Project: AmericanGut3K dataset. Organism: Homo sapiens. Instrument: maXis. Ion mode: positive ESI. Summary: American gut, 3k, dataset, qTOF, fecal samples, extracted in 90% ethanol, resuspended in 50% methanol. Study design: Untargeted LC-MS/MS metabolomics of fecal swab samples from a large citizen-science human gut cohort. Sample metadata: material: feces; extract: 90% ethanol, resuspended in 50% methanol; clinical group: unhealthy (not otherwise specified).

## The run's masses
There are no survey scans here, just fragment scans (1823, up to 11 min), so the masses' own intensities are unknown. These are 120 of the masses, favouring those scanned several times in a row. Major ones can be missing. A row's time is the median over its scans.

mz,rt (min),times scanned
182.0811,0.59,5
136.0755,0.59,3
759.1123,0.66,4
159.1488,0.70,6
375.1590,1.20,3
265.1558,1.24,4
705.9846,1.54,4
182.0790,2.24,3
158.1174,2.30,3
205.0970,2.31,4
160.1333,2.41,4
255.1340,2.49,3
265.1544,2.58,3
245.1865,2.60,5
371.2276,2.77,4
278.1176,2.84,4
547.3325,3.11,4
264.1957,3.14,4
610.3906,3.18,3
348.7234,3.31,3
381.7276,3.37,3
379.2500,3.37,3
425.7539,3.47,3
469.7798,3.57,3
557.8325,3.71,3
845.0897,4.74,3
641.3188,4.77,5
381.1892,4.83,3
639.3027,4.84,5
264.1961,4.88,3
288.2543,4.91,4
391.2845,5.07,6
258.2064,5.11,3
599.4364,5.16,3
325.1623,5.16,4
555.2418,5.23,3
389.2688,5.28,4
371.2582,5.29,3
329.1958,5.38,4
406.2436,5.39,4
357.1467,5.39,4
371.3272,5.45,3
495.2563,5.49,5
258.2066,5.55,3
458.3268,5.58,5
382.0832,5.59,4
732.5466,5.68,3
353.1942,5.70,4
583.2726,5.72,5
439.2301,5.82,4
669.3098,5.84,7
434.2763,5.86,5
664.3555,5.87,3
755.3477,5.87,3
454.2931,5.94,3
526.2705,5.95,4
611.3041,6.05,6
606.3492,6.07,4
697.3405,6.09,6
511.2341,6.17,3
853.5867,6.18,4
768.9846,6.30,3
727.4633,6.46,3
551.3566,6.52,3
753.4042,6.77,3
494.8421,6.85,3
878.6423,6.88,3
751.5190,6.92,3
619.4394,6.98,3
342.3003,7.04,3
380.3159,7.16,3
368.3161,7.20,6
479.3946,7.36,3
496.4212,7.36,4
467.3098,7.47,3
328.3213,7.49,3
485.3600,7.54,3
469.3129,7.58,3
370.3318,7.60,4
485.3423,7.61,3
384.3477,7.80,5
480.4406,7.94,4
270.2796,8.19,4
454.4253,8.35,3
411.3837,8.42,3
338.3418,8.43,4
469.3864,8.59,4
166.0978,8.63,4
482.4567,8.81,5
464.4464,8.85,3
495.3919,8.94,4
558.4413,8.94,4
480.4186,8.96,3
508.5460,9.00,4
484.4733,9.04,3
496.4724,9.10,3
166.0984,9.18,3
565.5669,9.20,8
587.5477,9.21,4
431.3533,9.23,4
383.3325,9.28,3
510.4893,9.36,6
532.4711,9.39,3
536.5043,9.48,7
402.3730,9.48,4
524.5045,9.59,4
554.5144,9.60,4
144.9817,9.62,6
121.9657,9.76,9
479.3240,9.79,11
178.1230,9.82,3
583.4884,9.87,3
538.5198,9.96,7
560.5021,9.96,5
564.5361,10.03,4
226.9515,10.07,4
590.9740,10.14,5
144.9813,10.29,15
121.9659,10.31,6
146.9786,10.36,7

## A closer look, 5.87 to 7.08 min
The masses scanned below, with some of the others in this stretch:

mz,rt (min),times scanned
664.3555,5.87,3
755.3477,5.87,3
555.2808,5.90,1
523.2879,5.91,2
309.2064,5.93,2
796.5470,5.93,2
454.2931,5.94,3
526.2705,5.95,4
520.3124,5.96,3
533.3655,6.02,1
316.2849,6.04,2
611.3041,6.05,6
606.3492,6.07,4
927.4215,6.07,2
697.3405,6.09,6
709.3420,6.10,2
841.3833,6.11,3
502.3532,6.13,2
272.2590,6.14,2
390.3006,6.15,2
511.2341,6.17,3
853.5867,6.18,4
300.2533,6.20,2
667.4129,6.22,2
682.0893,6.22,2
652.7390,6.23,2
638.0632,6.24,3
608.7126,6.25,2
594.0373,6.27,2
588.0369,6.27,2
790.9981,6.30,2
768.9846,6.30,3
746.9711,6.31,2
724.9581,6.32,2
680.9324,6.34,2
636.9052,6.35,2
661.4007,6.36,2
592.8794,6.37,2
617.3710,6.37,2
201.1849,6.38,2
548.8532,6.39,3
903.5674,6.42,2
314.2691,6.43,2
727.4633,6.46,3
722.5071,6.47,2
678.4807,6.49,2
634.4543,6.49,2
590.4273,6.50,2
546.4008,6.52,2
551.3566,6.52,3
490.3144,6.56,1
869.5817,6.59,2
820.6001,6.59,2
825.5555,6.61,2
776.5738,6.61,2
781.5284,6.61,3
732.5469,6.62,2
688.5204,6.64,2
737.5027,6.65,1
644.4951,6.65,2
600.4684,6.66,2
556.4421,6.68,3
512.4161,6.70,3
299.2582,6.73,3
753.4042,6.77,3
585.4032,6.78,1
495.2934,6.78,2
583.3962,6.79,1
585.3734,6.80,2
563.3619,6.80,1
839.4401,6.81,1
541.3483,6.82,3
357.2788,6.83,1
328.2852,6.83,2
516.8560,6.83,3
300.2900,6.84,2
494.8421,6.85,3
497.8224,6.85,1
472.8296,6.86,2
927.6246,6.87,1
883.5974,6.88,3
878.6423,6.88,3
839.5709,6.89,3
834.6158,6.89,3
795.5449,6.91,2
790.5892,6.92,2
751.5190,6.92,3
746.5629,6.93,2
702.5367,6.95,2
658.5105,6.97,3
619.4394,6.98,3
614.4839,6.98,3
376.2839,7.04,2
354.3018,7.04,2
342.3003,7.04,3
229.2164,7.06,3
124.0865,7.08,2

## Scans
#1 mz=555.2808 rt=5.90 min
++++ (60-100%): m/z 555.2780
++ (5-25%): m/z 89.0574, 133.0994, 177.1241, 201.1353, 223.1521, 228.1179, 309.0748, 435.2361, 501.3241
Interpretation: Ion formula probably C26H44NaO11+. This scan alone may not settle the call.

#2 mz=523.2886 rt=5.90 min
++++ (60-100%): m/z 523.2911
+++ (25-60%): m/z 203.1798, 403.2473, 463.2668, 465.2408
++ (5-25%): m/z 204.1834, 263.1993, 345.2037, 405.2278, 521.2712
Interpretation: Neutral losses: C2H4O2 to 463.2668.

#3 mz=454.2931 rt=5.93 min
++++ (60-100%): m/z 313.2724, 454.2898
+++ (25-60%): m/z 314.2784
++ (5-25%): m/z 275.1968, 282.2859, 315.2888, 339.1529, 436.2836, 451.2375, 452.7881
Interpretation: LPE 16:0, C21H44NO7P, [M+H]+; lysophosphatidylethanolamine by its class-specific fragments. The spectrum gives chain length, not branching or attachment site.
Peak formulas, by exact mass: 454.2898 C21H45NO7P+ (precursor) | 436.2836 C21H43NO6P+ | 315.2888 C19H39O3+ | 313.2724 C19H37O3+

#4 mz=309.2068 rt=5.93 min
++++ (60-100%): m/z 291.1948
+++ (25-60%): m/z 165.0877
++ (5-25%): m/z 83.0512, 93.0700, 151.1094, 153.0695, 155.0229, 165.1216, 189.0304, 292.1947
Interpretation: Ion C18H29O4+, likely [M+H]+ of C18H28O4; structure open. This scan alone may not settle the call.
Peak formulas, by exact mass: 291.1948 C18H27O3+ | 153.0695 C12H9+ | 93.0700 C7H9+

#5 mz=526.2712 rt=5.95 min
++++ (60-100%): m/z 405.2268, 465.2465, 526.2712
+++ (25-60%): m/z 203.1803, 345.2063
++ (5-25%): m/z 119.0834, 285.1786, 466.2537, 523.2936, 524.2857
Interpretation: No confident match or formula.

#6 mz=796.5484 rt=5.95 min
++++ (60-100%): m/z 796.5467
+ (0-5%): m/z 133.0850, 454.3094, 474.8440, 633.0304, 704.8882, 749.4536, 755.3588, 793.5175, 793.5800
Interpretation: Ion formula probably C42H80NNaO9P+. Another ion of the same compound would help confirm this.

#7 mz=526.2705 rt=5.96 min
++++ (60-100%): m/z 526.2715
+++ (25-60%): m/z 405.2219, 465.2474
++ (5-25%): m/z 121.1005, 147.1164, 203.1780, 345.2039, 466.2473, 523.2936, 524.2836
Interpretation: Neutral losses: C2H4O2 to 466.2473. By mass alone: 147.1164 C11H15+, 121.1005 C9H13+.

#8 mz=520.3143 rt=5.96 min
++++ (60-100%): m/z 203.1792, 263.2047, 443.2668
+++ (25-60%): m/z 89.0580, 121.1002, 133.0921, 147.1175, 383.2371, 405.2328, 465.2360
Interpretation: Ion formula probably C25H46NO10+. This scan alone may not settle the call.

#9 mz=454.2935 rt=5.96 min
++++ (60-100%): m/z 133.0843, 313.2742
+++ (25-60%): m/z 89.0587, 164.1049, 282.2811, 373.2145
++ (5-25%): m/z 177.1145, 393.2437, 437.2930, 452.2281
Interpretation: Level 3: LPE 16:0 | C21H44NO7P | [M+H]+.
Peak formulas, by exact mass: 373.2145 C19H34O5P+ | 313.2742 C19H37O3+ | 89.0587 C4H9O2+

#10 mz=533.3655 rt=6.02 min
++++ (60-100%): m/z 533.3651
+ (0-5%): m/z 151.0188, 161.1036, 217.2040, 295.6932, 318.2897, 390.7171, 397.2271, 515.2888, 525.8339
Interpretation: Composition C26H54NaO9+; not identified further. Another ion of the same compound would help confirm this.

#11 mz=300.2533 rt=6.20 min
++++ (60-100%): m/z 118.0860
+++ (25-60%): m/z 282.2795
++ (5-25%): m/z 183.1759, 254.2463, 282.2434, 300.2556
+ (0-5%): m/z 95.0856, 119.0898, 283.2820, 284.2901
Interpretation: Ion C17H34NO3+, likely [M+H]+ of C17H33NO3; structure open. Class: Carboxylic acids and derivatives.
Structure candidates for C17H33NO3 [M+H]+, most likely first: Val-C12:0, CCCCCCCCCCCC(=O)NC(C(=O)O)C(C)C (0.21) | 2-(dodecanoylamino)pentanoic acid, CCCCCCCCCCCC(=O)NC(CCC)C(=O)O (0.10) | none of these (0.69)
Peak formulas, by exact mass: 300.2556 C17H34NO3+ (precursor) | 282.2434 C17H32NO2+ | 254.2463 C16H32NO+ | 118.0860 C5H12NO2+ | 95.0856 C7H11+

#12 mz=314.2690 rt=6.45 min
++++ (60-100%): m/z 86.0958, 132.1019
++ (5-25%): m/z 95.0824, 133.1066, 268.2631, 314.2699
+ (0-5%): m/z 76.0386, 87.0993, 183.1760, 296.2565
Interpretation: Ion C18H36NO3+, likely [M+H]+ of C18H35NO3; structure open. Class: Carboxylic acids and derivatives.
Peak formulas, by exact mass: 314.2699 C18H36NO3+ (precursor) | 296.2565 C18H34NO2+ | 268.2631 C17H34NO+ | 132.1019 C6H14NO2+ | 86.0958 C5H12N+

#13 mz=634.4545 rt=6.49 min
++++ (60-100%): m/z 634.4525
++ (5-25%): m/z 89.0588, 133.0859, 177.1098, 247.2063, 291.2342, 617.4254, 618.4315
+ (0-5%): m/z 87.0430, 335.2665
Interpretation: [M+NH4]+ of C33H60O10: Nonoxynol-9, CCCCCCCCCc1ccc(OCCOCCOCCOCCOCCOCCOCCOCCOCCO)cc1, or an isomer much like it. Class: Phenol ethers.
Structure candidates for C33H60O10 [M+NH4]+, most likely first: Nonoxynol-9, CCCCCCCCCc1ccc(OCCOCCOCCOCCOCCOCCOCCOCCOCCO)cc1 (0.50) | CCC(C)CCC(CC)c1ccc(OCCOCCOCCOCCOCCOCCOCCOCCOCCO)cc1 (0.07) | CCC(C)CC(C)(CC)c1ccc(OCCOCCOCCOCCOCCOCCOCCOCCOCCO)cc1 (0.06) | CCCCCCC(C)(C)c1ccc(OCCOCCOCCOCCOCCOCCOCCOCCOCCO)cc1 (0.05) | none of these (0.32)
Peak formulas, by exact mass: 634.4525 C33H64NO10+ (precursor) | 617.4254 C33H61O10+ | 247.2063 C17H27O+ | 89.0588 C4H9O2+ | 87.0430 C4H7O2+

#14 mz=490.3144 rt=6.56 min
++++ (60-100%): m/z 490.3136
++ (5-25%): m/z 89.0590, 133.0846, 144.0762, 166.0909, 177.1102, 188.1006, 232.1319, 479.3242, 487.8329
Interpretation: By mass alone: 144.0762 C5H10N3O2+, 89.0590 C4H9O2+. Commonly read as 89.0590 (polyethylene glycol unit), though other structures fit.

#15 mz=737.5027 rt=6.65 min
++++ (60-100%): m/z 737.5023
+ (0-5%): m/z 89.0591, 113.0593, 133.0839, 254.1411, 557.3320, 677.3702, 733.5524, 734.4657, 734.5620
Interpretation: Composition C36H74NaO13+; not identified further. Another ion of the same compound would help confirm this.

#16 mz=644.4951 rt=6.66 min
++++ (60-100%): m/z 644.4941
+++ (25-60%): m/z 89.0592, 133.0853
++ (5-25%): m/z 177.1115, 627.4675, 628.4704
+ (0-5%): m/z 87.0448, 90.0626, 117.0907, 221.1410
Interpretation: Tentatively CCCCCCCCCCCCOCCOCCOCCOCCOCCOCCOCCOCCOCCOCCO or a related isomer (C32H66O11, [M+NH4]+). Class: Organooxygen compounds.
Peak formulas, by exact mass: 644.4941 C32H70NO11+ (precursor) | 627.4675 C32H67O11+ | 221.1410 C13H19NO2+• | 117.0907 C6H13O2+ | 89.0592 C4H9O2+ | 87.0448 C4H7O2+

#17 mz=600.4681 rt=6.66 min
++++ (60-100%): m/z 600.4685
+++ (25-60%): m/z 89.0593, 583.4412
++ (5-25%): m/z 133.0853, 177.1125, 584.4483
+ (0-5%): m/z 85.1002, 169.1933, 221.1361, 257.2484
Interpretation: Tentatively Polidocanol, CCCCCCCCCCCCOCCOCCOCCOCCOCCOCCOCCOCCOCCO or a related isomer (C30H62O10, [M+NH4]+). Class: Organooxygen compounds.
Peak formulas, by exact mass: 600.4685 C30H66NO10+ (precursor) | 583.4412 C30H63O10+ | 257.2484 C16H33O2+ | 89.0593 C4H9O2+ | 85.1002 C6H13+

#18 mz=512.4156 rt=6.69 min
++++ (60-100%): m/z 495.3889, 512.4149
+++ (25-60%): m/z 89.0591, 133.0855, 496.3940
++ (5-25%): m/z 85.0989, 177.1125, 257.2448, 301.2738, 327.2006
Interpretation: Tentatively Dodecylheptaglycol, CCCCCCCCCCCCOCCOCCOCCOCCOCCOCCOCCO or a related isomer (C26H54O8, [M+NH4]+).
Peak formulas, by exact mass: 512.4149 C26H58NO8+ (precursor) | 495.3889 C26H55O8+ | 327.2006 C14H31O8+ | 89.0591 C4H9O2+

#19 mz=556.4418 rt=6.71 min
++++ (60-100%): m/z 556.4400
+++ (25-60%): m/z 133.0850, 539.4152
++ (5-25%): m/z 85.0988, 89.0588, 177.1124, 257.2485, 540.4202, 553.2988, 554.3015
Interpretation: Ion C28H62NO9+, likely [M+NH4]+ of C28H58O9; structure open. This scan alone may not settle the call.
Structure candidates for C28H58O9 [M+NH4]+, most likely first: Octaethylene glycol monododecyl ether, CCCCCCCCCCCCOCCOCCOCCOCCOCCOCCOCCOCCO (0.39) | CCCCCCOCCOCCOCCOCCOCCOCCOCCOCCOCCCCCC (0.03) | none of these (0.58)
Peak formulas, by exact mass: 556.4400 C28H62NO9+ (precursor) | 539.4152 C28H59O9+ | 89.0588 C4H9O2+

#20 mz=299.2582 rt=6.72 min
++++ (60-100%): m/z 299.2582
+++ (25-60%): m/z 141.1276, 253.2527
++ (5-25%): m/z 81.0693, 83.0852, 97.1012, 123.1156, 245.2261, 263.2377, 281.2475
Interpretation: Composition C18H35O3+; not identified further.
Peak formulas, by exact mass: 299.2582 C18H35O3+ (precursor) | 281.2475 C18H33O2+ | 263.2377 C18H31O+ | 253.2527 C17H33O+ | 245.2261 C18H29+ | 141.1276 C9H17O+ | 123.1156 C9H15+ | 97.1012 C7H13+ | 83.0852 C6H11+ | 81.0693 C6H9+

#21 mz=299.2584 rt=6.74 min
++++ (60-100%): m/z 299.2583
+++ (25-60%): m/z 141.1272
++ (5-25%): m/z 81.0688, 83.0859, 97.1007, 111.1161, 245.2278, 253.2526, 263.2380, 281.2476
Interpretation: Composition C18H35O3+; not identified further.
Peak formulas, by exact mass: 299.2583 C18H35O3+ (precursor) | 281.2476 C18H33O2+ | 253.2526 C17H33O+ | 141.1272 C9H17O+ | 111.1161 C8H15+ | 97.1007 C7H13+ | 83.0859 C6H11+ | 81.0688 C6H9+

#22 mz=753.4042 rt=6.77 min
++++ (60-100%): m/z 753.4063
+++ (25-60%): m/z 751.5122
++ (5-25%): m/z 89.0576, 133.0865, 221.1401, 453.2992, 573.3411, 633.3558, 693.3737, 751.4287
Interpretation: Neutral losses: C6H12O6 to 573.3411.

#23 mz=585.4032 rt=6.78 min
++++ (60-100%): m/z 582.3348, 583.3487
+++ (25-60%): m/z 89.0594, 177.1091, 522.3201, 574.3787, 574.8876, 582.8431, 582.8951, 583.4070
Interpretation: By mass alone: 89.0594 C4H9O2+. Commonly read as 89.0594 (polyethylene glycol unit), though other structures fit.

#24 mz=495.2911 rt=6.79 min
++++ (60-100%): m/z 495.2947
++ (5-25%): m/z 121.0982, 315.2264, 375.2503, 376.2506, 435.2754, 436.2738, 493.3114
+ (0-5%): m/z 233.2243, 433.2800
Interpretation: Ion formula probably C25H44NaO8+. This scan alone may not settle the call.

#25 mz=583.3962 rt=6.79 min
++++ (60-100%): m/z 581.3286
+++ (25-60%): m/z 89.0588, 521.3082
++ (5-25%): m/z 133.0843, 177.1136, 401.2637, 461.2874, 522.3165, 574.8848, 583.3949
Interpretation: Ion formula probably C29H57O11+. The selected precursor is its M+2 isotope peak.

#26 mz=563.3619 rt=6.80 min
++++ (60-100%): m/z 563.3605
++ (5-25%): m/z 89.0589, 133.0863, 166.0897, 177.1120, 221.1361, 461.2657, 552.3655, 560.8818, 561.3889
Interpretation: By mass alone: 89.0589 C4H9O2+. Commonly read as 89.0589 (polyethylene glycol unit), though other structures fit.

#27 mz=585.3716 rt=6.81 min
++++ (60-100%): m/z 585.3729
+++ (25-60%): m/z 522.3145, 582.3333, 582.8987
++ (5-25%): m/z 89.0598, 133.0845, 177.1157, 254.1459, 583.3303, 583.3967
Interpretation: By mass alone: 89.0598 C4H9O2+. Commonly read as 89.0598 (polyethylene glycol unit), though other structures fit.

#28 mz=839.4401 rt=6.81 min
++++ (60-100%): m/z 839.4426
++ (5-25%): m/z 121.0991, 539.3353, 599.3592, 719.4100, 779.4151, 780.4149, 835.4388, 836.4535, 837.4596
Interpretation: Ion formula probably C41H68NaO16+.

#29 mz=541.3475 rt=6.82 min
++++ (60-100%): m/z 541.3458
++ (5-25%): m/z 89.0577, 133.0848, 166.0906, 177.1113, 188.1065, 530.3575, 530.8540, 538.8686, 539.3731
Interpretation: Unassigned.

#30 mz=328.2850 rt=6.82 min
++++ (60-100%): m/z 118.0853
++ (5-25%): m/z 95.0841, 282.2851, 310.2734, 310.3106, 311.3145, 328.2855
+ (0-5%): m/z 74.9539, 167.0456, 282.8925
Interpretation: Tentatively Val-C14:0, CCCCCCCCCCCCCC(=O)NC(C(=O)O)C(C)C or a related isomer (C19H37NO3, [M+H]+). This scan alone may not settle the call.
Structure candidates for C19H37NO3 [M+H]+, most likely first: Val-C14:0, CCCCCCCCCCCCCC(=O)NC(C(=O)O)C(C)C (0.18) | none of these (0.82)
Peak formulas, by exact mass: 328.2855 C19H38NO3+ (precursor) | 310.2734 C19H36NO2+ | 118.0853 C5H12NO2+

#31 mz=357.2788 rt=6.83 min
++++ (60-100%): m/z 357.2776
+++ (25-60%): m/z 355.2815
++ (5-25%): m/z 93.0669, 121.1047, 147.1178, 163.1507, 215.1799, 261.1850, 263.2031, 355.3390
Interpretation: Ion formula probably C24H37O2+.

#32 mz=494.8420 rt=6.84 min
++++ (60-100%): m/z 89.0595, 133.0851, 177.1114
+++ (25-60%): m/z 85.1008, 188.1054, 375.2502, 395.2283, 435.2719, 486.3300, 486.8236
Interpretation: By mass alone: 89.0595 C4H9O2+, 85.1008 C6H13+. Commonly read as 89.0595 (polyethylene glycol unit), though other structures fit.

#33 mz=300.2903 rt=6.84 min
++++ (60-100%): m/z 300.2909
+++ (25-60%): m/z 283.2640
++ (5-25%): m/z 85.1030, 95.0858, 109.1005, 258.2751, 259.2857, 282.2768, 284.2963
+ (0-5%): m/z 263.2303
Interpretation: Composition C18H38NO2+; not identified further.

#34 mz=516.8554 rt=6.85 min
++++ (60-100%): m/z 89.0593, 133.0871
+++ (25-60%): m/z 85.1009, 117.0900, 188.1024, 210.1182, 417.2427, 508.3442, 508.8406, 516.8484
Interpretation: By mass alone: 89.0593 C4H9O2+, 85.1009 C6H13+. Commonly read as 89.0593 (polyethylene glycol unit), though other structures fit.

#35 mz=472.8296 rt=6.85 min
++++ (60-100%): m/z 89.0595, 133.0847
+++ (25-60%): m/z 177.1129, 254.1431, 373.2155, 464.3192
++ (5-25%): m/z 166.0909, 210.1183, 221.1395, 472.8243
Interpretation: By mass alone: 89.0595 C4H9O2+. Commonly read as 89.0595 (polyethylene glycol unit), though other structures fit.

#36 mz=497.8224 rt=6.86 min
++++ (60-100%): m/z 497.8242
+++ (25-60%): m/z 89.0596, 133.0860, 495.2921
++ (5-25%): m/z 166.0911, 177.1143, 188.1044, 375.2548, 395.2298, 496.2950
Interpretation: By mass alone: 89.0596 C4H9O2+. Commonly read as 89.0596 (polyethylene glycol unit), though other structures fit.

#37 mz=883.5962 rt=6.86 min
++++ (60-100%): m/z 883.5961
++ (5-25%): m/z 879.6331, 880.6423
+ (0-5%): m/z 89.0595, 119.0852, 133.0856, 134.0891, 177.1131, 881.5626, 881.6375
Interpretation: Ion formula probably C43H88NaO16+. Another ion of the same compound would help confirm this.

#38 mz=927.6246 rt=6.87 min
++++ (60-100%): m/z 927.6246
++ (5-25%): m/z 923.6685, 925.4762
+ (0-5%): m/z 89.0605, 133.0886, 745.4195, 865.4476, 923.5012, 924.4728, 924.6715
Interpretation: Unassigned.

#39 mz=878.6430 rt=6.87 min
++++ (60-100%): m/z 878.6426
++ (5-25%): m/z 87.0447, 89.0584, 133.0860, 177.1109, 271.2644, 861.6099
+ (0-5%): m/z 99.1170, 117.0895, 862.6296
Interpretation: Likely CCCCCCCCCCCCCOCCOCCOCCOCCOCCOCCOCCOCCOCCOCCOCCOCCOCCOCCOCCO or a close isomer (C43H88O16, [M+NH4]+). Class: Organooxygen compounds.
Peak formulas, by exact mass: 878.6426 C43H92NO16+ (precursor) | 861.6099 C43H89O16+ | 99.1170 C7H15+ | 87.0447 C4H7O2+

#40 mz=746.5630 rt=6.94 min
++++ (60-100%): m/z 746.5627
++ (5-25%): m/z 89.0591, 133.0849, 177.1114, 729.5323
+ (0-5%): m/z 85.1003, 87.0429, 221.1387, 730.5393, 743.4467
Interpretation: Ion C37H80NO13+, likely [M+NH4]+ of C37H76O13; structure open. Class: Organooxygen compounds.
Structure candidates for C37H76O13 [M+NH4]+, most likely first: CCCCCCCCCCCCCOCCOCCOCCOCCOCCOCCOCCOCCOCCOCCOCCOCCO (0.34) | CC(C)CCCCCCCCCCOCCOCCOCCOCCOCCOCCOCCOCCOCCOCCOCCOCCO (0.06) | none of these (0.60)
Peak formulas, by exact mass: 746.5627 C37H80NO13+ (precursor) | 729.5323 C37H77O13+ | 221.1387 C10H21O5+ | 89.0591 C4H9O2+ | 85.1003 C6H13+

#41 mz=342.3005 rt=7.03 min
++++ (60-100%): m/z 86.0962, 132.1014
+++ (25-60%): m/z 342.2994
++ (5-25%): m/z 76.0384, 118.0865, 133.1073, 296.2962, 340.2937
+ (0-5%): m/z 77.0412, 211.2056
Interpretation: Ion C20H40NO3+, likely [M+H]+ of C20H39NO3; structure open. Class: Carboxylic acids and derivatives.
Peak formulas, by exact mass: 342.2994 C20H40NO3+ (precursor) | 211.2056 C14H27O+ | 132.1014 C6H14NO2+ | 118.0865 C5H12NO2+ | 86.0962 C5H12N+ | 76.0384 C2H6NO2+

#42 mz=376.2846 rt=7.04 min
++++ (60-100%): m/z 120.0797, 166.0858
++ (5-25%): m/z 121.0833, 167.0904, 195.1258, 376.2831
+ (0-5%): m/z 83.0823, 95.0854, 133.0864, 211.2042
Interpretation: [M+H]+ of C23H37NO3. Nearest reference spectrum N-Tetradecanoylphenylalanine, CCCCCCCCCCCCCC(=O)NC(Cc1ccccc1)C(=O)O; the fit is partial, so an isomer is as likely. Branching and double-bond position are not determined by this spectrum.
Peak formulas, by exact mass: 376.2831 C23H38NO3+ (precursor) | 211.2042 C14H27O+ | 166.0858 C9H12NO2+ | 120.0797 C8H10N+ | 95.0854 C7H11+

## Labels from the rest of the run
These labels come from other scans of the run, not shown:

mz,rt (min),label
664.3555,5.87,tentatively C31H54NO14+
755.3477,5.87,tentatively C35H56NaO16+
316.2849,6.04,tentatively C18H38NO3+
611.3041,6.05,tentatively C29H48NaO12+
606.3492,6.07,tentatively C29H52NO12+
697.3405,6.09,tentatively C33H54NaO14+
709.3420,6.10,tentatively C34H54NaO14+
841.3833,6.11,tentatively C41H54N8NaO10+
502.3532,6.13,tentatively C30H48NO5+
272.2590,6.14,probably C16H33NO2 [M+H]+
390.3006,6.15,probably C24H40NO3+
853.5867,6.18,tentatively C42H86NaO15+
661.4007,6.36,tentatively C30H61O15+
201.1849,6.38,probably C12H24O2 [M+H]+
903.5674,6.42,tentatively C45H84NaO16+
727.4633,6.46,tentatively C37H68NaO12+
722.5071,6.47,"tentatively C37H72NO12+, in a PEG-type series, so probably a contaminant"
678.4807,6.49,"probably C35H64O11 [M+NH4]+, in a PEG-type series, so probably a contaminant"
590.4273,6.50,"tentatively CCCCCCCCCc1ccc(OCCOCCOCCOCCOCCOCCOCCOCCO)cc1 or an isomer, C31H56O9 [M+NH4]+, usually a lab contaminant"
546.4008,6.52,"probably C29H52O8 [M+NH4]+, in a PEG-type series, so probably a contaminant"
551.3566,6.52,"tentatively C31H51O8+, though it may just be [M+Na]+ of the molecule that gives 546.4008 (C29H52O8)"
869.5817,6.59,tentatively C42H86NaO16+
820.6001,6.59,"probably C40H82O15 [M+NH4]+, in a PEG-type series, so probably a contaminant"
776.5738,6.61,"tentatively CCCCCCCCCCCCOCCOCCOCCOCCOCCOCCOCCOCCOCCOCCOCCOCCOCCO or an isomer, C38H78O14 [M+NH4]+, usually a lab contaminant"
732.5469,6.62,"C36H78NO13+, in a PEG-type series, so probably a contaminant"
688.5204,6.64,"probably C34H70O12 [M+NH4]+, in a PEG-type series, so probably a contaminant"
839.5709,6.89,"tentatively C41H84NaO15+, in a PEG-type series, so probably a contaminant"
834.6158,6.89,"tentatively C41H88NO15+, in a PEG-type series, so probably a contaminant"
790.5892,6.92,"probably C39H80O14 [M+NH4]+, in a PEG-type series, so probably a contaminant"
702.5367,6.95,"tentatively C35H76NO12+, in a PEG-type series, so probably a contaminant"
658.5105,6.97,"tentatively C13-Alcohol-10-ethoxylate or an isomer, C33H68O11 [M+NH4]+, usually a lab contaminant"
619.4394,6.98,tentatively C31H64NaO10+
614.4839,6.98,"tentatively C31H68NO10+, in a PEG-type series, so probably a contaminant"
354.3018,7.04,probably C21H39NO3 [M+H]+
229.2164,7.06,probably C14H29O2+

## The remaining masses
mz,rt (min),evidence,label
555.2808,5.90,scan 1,tentatively C26H44NaO11+
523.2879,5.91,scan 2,no label
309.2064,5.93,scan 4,probably C18H28O4 [M+H]+
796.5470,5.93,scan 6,tentatively C42H80NNaO9P+
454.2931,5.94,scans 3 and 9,"LPE 16:0, C21H44NO7P [M+H]+"
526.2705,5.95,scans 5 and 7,no label
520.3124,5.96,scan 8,tentatively C25H46NO10+
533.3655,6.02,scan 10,probably C26H54NaO9+
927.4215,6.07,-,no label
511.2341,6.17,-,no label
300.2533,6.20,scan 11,probably C17H33NO3 [M+H]+
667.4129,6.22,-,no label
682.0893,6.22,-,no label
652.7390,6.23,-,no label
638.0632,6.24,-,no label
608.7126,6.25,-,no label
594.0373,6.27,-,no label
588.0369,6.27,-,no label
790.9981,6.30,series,"probably an ethoxylated polymer, one of a series 44.026 Da apart in neutral mass"
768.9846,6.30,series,"probably an ethoxylated polymer, one of a series 44.026 Da apart in neutral mass"
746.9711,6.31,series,"probably an ethoxylated polymer, one of a series 44.026 Da apart in neutral mass"
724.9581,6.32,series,"probably an ethoxylated polymer, one of a series 44.026 Da apart in neutral mass"
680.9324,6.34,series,"probably an ethoxylated polymer, one of a series 44.026 Da apart in neutral mass"
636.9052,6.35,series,"probably an ethoxylated polymer, one of a series 44.026 Da apart in neutral mass"
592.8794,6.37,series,"probably an ethoxylated polymer, one of a series 44.026 Da apart in neutral mass"
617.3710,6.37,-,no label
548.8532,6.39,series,"probably an ethoxylated polymer, one of a series 44.026 Da apart in neutral mass"
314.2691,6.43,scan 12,probably C18H35NO3 [M+H]+
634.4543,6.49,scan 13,"Nonoxynol-9 or an isomer, C33H60O10 [M+NH4]+, usually a lab contaminant"
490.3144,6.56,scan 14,no label
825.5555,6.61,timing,"probably [M+Na]+ of the molecule that gives 820.6001 (C40H82O15), in a PEG-type series, so probably a contaminant"
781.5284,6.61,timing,"probably [M+Na]+ of the molecule that gives 776.5738 (C38H78O14), usually a lab contaminant"
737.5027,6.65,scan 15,probably C36H74NaO13+
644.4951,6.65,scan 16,"tentatively CCCCCCCCCCCCOCCOCCOCCOCCOCCOCCOCCOCCOCCOCCO or an isomer, C32H66O11 [M+NH4]+, usually a lab contaminant"
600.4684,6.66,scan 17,"tentatively Polidocanol or an isomer, C30H62O10 [M+NH4]+, usually a lab contaminant"
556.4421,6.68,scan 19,"probably C28H58O9 [M+NH4]+, in a PEG-type series, so probably a contaminant"
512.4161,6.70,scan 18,"tentatively Dodecylheptaglycol or an isomer, C26H54O8 [M+NH4]+, usually a lab contaminant"
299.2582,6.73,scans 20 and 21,C18H35O3+
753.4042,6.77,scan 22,no label
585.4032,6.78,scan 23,no label
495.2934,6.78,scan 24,tentatively C25H44NaO8+
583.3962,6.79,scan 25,perhaps an isotope peak of C29H57O11+
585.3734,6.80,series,"probably an ethoxylated polymer, one of a series 44.026 Da apart in neutral mass"
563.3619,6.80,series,"probably an ethoxylated polymer, one of a series 44.026 Da apart in neutral mass"
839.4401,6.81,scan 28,tentatively C41H68NaO16+
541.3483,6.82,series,"probably an ethoxylated polymer, one of a series 44.026 Da apart in neutral mass"
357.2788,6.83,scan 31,tentatively C24H37O2+
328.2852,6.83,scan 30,"tentatively Val-C14:0 or an isomer, C19H37NO3 [M+H]+"
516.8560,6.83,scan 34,no label
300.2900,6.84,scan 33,probably C18H38NO2+
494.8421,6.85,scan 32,no label
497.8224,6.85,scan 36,no label
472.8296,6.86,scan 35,no label
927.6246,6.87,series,"probably an ethoxylated polymer, one of a series 44.026 Da apart in neutral mass"
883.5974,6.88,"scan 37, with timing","probably [M+Na]+ of the molecule that gives 878.6423 (C43H88O16), usually a lab contaminant"
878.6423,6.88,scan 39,"likely CCCCCCCCCCCCCOCCOCCOCCOCCOCCOCCOCCOCCOCCOCCOCCOCCOCCOCCOCCO or an isomer, C43H88O16 [M+NH4]+, usually a lab contaminant"
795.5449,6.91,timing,"probably [M+Na]+ of the molecule that gives 790.5892 (C39H80O14), in a PEG-type series, so probably a contaminant"
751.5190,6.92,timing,"probably [M+Na]+ of the molecule that gives 746.5629 (C37H76O13), in a PEG-type series, so probably a contaminant"
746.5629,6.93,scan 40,"probably C37H76O13 [M+NH4]+, in a PEG-type series, so probably a contaminant"
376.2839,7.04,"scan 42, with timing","tentatively N-Tetradecanoylphenylalanine or an isomer, C23H37NO3 [M+H]+, though it may just be [M+Na]+ of the molecule that gives 354.3018 (C21H39NO3)"
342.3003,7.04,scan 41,probably C20H39NO3 [M+H]+
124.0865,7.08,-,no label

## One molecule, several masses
- At 6.59 min, 2 masses probably come from one molecule, C40H82O15, in a PEG-type series, so probably a contaminant: 820.6001 [M+NH4]+ and 825.5555 [M+Na]+.
- At 6.61 min, 2 masses probably come from one molecule, tentatively CCCCCCCCCCCCOCCOCCOCCOCCOCCOCCOCCOCCOCCOCCOCCOCCOCCO or an isomer (C38H78O14), usually a lab contaminant: 776.5738 [M+NH4]+ and 781.5284 [M+Na]+.
- At 6.88 min, 2 masses probably come from one molecule, likely CCCCCCCCCCCCCOCCOCCOCCOCCOCCOCCOCCOCCOCCOCCOCCOCCOCCOCCOCCO or an isomer (C43H88O16), usually a lab contaminant: 878.6423 [M+NH4]+ and 883.5974 [M+Na]+.
- At 6.92 min, 2 masses probably come from one molecule, C39H80O14, in a PEG-type series, so probably a contaminant: 790.5892 [M+NH4]+ and 795.5449 [M+Na]+.
- At 6.93 min, 2 masses probably come from one molecule, C37H76O13, in a PEG-type series, so probably a contaminant: 746.5629 [M+NH4]+ and 751.5190 [M+Na]+.